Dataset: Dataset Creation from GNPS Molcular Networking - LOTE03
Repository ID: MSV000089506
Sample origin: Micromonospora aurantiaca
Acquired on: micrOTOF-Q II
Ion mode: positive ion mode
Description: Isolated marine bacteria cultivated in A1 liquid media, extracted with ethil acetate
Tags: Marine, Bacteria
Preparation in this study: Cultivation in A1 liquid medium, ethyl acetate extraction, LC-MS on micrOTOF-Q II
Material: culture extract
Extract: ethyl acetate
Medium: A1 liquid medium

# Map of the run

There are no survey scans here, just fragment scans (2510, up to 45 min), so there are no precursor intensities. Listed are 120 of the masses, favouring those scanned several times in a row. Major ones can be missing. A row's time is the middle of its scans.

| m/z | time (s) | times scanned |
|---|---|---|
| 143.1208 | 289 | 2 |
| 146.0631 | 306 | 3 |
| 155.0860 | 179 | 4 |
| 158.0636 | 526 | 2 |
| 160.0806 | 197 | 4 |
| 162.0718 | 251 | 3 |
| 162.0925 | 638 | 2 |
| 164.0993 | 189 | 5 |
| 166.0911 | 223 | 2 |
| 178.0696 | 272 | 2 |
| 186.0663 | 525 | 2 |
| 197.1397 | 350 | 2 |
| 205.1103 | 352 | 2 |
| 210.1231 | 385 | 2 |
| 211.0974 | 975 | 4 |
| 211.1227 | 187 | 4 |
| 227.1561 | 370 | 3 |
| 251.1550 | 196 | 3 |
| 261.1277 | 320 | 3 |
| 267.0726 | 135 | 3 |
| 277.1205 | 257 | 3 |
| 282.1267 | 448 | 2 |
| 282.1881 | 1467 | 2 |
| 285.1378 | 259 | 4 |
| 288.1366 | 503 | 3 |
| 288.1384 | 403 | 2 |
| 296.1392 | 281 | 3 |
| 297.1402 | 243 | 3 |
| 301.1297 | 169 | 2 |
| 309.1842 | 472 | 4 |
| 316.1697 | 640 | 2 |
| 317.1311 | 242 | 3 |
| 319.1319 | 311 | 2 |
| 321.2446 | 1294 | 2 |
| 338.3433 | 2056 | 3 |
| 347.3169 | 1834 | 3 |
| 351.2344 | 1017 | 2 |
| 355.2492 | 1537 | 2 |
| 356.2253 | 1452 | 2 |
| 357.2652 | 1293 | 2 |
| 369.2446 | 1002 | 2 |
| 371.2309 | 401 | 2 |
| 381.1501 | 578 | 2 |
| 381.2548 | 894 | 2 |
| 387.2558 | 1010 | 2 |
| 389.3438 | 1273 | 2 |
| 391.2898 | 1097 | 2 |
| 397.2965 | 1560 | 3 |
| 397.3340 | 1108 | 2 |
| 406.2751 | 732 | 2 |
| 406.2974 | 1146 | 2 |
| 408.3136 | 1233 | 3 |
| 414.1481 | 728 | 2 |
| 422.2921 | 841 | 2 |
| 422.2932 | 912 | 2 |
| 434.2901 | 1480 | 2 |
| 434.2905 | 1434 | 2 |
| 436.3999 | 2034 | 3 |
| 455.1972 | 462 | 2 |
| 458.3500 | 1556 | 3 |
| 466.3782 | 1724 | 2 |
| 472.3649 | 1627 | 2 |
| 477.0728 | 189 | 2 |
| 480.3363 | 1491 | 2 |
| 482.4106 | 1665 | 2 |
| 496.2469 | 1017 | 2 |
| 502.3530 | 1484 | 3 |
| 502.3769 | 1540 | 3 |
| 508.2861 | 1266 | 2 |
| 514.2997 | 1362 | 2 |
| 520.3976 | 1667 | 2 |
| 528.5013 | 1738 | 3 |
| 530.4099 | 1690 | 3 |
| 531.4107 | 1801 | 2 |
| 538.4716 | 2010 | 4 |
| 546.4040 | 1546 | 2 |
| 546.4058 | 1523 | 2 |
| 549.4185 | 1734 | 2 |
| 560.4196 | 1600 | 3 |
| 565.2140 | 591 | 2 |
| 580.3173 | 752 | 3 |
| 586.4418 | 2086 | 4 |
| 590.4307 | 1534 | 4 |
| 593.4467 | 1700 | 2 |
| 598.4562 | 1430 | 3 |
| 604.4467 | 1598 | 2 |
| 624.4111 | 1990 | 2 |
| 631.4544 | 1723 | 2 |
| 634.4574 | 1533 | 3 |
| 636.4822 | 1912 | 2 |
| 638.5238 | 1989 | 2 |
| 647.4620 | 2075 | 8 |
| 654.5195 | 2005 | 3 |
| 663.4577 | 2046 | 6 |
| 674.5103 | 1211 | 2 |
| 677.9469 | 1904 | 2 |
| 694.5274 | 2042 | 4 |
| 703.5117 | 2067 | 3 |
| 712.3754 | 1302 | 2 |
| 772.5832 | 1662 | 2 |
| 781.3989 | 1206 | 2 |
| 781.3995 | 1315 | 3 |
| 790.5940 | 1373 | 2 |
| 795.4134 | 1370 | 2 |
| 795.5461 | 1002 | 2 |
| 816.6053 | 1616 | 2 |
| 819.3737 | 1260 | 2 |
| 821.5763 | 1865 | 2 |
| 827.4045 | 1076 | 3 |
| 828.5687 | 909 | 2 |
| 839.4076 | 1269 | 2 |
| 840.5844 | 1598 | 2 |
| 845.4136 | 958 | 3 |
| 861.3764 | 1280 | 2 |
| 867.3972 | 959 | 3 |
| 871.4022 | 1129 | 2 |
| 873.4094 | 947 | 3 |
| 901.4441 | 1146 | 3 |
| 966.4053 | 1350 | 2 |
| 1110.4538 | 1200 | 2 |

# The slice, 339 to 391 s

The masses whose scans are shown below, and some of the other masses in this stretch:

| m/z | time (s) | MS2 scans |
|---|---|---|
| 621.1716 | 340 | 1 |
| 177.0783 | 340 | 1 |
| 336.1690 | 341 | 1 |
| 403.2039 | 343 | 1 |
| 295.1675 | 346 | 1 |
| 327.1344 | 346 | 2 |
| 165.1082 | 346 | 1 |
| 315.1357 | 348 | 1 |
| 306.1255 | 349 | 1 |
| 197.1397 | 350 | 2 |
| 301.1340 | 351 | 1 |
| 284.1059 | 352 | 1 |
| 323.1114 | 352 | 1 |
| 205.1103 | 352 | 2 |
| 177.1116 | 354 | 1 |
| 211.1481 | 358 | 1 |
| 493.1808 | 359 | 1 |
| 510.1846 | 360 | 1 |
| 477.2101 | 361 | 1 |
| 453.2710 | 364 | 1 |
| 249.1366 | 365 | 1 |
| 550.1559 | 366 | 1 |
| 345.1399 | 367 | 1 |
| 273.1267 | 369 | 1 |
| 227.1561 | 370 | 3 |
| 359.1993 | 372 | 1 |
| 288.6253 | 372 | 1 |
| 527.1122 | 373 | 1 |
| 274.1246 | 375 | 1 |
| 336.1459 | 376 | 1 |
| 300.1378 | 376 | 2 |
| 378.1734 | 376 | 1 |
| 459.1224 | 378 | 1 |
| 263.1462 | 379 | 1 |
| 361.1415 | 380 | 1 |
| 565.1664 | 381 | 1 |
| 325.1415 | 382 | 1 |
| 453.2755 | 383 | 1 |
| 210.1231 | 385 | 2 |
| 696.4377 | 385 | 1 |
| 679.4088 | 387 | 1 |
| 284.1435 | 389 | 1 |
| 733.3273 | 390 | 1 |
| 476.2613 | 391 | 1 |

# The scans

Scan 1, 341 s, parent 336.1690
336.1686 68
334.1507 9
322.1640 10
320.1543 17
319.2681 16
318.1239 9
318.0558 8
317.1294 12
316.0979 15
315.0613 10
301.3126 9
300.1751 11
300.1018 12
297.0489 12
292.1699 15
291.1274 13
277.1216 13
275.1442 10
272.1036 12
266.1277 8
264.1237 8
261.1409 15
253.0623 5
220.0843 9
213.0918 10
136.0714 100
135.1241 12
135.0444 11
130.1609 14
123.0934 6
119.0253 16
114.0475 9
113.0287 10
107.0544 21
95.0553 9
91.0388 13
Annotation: Low-mass fragments fit 130.1609 C8H20N+, 123.0934 C7H11N2+, 91.0388 C3H7O3+.

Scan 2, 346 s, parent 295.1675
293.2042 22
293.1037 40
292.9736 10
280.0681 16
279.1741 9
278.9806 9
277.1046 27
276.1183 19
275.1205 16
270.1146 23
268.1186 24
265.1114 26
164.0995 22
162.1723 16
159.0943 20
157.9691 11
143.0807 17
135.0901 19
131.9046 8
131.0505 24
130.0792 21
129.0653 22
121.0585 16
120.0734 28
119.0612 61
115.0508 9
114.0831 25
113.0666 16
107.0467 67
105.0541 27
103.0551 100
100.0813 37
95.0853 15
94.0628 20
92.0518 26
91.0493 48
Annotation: Low-mass fragments fit 162.1723 C6H20N5+, 105.0541 C4H9O3+.

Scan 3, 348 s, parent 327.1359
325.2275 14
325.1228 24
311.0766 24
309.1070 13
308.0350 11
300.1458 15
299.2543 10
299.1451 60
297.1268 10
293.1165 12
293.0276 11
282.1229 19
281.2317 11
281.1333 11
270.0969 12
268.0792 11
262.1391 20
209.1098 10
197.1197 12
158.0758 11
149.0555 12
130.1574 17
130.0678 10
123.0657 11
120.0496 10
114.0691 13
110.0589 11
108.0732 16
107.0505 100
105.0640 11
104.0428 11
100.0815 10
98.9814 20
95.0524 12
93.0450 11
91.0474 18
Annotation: Ion formula probably C18H19N2O4+.

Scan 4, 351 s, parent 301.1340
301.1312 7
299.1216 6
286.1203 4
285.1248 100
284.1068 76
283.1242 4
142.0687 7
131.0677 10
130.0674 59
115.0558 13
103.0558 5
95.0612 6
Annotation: Ion formula probably C15H17N4O3+. This scan alone may not settle the call. Much of the strong signal is not assigned to this ion.

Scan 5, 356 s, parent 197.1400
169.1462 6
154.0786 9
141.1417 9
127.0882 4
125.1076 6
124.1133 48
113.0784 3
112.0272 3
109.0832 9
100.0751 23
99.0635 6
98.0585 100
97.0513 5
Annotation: Low-mass fragments fit 124.1133 C8H14N+. Ranked ion formulas (unconfirmed): C9H17N4O+, score 0.23.

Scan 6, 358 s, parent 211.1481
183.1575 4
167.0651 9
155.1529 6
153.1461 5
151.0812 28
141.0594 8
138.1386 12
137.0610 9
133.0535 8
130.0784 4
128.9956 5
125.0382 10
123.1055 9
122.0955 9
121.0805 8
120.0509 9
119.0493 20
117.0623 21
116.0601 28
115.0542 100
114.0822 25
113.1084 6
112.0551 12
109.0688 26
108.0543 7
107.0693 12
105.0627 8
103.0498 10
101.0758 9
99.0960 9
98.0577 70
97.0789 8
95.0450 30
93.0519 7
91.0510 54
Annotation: Unassigned.

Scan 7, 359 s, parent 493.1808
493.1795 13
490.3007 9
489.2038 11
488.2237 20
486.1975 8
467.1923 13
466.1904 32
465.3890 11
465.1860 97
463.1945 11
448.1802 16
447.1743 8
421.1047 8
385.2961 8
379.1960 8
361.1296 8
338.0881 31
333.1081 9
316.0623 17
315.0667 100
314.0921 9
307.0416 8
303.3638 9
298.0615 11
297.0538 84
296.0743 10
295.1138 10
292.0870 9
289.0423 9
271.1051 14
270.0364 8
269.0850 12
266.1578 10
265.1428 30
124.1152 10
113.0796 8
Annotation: Losses from the precursor: CO to 465.1860. Ranked ion formulas (unconfirmed): C27H29N2O5S+, score 0.20; C30H25N2O5+, score 0.12.

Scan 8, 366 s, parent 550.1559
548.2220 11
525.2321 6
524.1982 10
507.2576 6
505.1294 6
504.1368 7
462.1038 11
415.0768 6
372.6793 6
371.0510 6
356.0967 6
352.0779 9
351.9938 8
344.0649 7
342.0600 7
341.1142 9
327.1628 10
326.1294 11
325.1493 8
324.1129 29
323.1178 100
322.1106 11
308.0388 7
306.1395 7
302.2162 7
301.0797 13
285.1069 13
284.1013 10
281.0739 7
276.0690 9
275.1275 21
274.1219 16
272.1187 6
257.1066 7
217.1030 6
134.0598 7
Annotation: Ranked ion formulas (unconfirmed): C25H28NO13+, score 0.18; C18H33NO16P+, score 0.18.

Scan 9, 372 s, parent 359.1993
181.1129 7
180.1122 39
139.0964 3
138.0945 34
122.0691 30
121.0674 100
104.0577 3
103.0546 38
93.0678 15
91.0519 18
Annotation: Composition C20H27N2O4+; not identified further.

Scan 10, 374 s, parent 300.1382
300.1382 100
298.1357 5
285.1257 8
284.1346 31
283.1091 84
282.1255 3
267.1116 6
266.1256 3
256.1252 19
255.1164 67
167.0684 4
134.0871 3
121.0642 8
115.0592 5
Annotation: Composition C16H18N3O3+; not identified further. This scan alone may not settle the call.

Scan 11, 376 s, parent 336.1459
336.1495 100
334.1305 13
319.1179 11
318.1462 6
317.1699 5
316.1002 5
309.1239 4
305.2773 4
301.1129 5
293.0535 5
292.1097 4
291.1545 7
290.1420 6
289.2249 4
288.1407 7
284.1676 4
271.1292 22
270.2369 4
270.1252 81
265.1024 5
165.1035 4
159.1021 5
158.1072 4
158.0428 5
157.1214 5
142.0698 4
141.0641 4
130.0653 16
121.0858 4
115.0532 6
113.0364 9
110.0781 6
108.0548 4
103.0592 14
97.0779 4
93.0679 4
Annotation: Losses from the precursor: NH3 to 319.1179. Low-mass fragments fit 121.0858 C5H13O3+, 97.0779 C5H9N2+. Ranked ion formulas (unconfirmed): C17H23ClN3O2+, score 0.30; C18H18N5O2+, score 0.11.

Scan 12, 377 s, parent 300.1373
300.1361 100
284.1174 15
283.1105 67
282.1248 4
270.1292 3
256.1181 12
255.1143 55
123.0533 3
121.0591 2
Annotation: C16H18N3O3+; most likely C16H17N3O3 as [M+H]+. No structure assigned. Confidence 0.95.
Annotated peaks:
300.1361 C16H18N3O3+ precursor
283.1105 C16H15N2O3+ loss of NH3
282.1248 C16H16N3O2+ loss of H2O
255.1143 C15H15N2O2+ loss of CH3NO

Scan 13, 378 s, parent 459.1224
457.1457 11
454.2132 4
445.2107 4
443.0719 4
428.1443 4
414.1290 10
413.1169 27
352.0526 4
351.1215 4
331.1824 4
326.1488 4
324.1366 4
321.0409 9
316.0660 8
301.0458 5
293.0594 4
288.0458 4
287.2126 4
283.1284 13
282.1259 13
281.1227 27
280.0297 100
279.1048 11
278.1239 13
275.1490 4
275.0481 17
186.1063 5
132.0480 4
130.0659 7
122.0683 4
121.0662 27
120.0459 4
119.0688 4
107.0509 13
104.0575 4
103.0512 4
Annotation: Losses from the precursor: CH2O2 to 413.1169. Ranked ion formulas (unconfirmed): C22H23N2O7S+, score 0.23.

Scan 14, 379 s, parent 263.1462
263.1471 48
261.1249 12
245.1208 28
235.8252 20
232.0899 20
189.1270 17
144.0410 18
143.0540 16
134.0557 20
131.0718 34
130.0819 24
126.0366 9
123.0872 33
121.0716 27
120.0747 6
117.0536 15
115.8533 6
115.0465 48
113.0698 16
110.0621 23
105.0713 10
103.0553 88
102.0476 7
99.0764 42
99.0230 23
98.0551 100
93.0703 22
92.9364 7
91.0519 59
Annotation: Low-mass fragments fit 117.0536 C5H9O3+.

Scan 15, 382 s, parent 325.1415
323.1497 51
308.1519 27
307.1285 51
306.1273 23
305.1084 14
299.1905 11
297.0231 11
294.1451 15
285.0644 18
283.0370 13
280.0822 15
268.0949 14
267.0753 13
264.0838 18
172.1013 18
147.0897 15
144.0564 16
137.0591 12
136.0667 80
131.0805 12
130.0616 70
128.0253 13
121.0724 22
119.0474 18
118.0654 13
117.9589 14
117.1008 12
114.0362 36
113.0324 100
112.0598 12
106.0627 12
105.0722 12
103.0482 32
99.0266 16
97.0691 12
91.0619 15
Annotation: Losses from the precursor: H2O to 307.1285, C2H7N to 280.0822. Low-mass fragments fit 117.1008 C5H13N2O+.

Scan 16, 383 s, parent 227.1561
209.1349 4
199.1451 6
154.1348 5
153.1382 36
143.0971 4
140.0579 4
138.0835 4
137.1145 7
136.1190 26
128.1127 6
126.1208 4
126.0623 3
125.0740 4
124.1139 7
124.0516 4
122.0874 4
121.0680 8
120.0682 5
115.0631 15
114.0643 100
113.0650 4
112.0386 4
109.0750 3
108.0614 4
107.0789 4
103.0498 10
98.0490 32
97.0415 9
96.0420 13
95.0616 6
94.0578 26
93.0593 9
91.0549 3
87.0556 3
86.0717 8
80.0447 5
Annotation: Low-mass fragments fit 124.1139 C8H14N+.

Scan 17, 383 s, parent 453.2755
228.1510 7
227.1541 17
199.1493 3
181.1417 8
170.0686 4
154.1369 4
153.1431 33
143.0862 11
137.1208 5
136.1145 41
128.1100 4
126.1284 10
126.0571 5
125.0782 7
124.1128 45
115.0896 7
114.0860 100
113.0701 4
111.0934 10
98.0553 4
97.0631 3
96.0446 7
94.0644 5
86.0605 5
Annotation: Low-mass fragments fit 143.0862 C11H11+, 126.1284 C8H16N+, 124.1128 C8H14N+, 111.0934 C6H11N2+, 86.0605 C4H8NO+.

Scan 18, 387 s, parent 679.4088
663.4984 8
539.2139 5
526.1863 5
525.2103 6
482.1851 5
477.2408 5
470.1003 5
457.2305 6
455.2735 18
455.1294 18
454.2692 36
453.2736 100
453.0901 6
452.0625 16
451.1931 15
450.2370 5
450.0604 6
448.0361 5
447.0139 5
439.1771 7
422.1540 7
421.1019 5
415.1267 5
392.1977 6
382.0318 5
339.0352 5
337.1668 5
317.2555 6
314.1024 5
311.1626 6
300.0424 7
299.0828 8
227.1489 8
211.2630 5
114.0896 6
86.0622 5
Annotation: Unknown.

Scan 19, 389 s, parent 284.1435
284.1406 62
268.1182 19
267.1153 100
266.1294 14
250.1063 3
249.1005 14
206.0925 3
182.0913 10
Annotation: Losses from the precursor: NH3 to 267.1153. Ranked ion formulas (unconfirmed): C16H18N3O2+, score 0.66; C13H22N3O2S+, score 0.29. If right, neutral C16H17N3O2, [M+H]+. Under C16H18N3O2+: fragments: 267.1153 C16H15N2O2+, 266.1294 C16H16N3O+, 249.1005 C16H13N2O+, 182.0913 C8H12N3O2+.

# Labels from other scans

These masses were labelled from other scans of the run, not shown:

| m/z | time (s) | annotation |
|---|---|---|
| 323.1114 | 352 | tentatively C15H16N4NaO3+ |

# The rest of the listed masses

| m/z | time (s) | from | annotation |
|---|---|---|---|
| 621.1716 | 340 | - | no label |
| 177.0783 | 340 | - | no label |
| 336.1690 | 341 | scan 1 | no label |
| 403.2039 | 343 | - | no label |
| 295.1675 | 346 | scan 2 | no label |
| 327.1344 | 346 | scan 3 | tentatively C18H19N2O4+ |
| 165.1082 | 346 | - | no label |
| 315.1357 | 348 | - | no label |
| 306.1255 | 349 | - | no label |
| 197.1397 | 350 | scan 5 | no label |
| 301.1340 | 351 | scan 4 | tentatively C15H17N4O3+ (the spectrum may be mixed) |
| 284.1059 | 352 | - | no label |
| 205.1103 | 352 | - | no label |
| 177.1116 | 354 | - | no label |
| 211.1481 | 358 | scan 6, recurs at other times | no label (perhaps background, or a peak's tail) |
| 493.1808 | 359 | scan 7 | no label |
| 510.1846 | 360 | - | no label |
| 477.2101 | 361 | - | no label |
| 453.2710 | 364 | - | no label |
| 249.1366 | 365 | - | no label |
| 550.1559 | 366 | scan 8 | no label |
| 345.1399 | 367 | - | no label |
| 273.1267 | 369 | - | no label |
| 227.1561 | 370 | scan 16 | no label |
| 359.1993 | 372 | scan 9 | probably C20H27N2O4+ |
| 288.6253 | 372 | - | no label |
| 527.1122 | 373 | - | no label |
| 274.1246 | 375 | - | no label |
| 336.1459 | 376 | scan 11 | no label |
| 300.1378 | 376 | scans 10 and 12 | probably C16H17N3O3 [M+H]+ |
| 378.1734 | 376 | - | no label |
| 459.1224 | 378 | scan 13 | no label |
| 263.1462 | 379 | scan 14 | no label |
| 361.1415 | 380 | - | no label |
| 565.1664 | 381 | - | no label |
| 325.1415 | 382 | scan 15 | no label |
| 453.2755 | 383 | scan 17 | no label |
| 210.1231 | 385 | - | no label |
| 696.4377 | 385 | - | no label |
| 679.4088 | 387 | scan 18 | no label |
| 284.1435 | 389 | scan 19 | no label |
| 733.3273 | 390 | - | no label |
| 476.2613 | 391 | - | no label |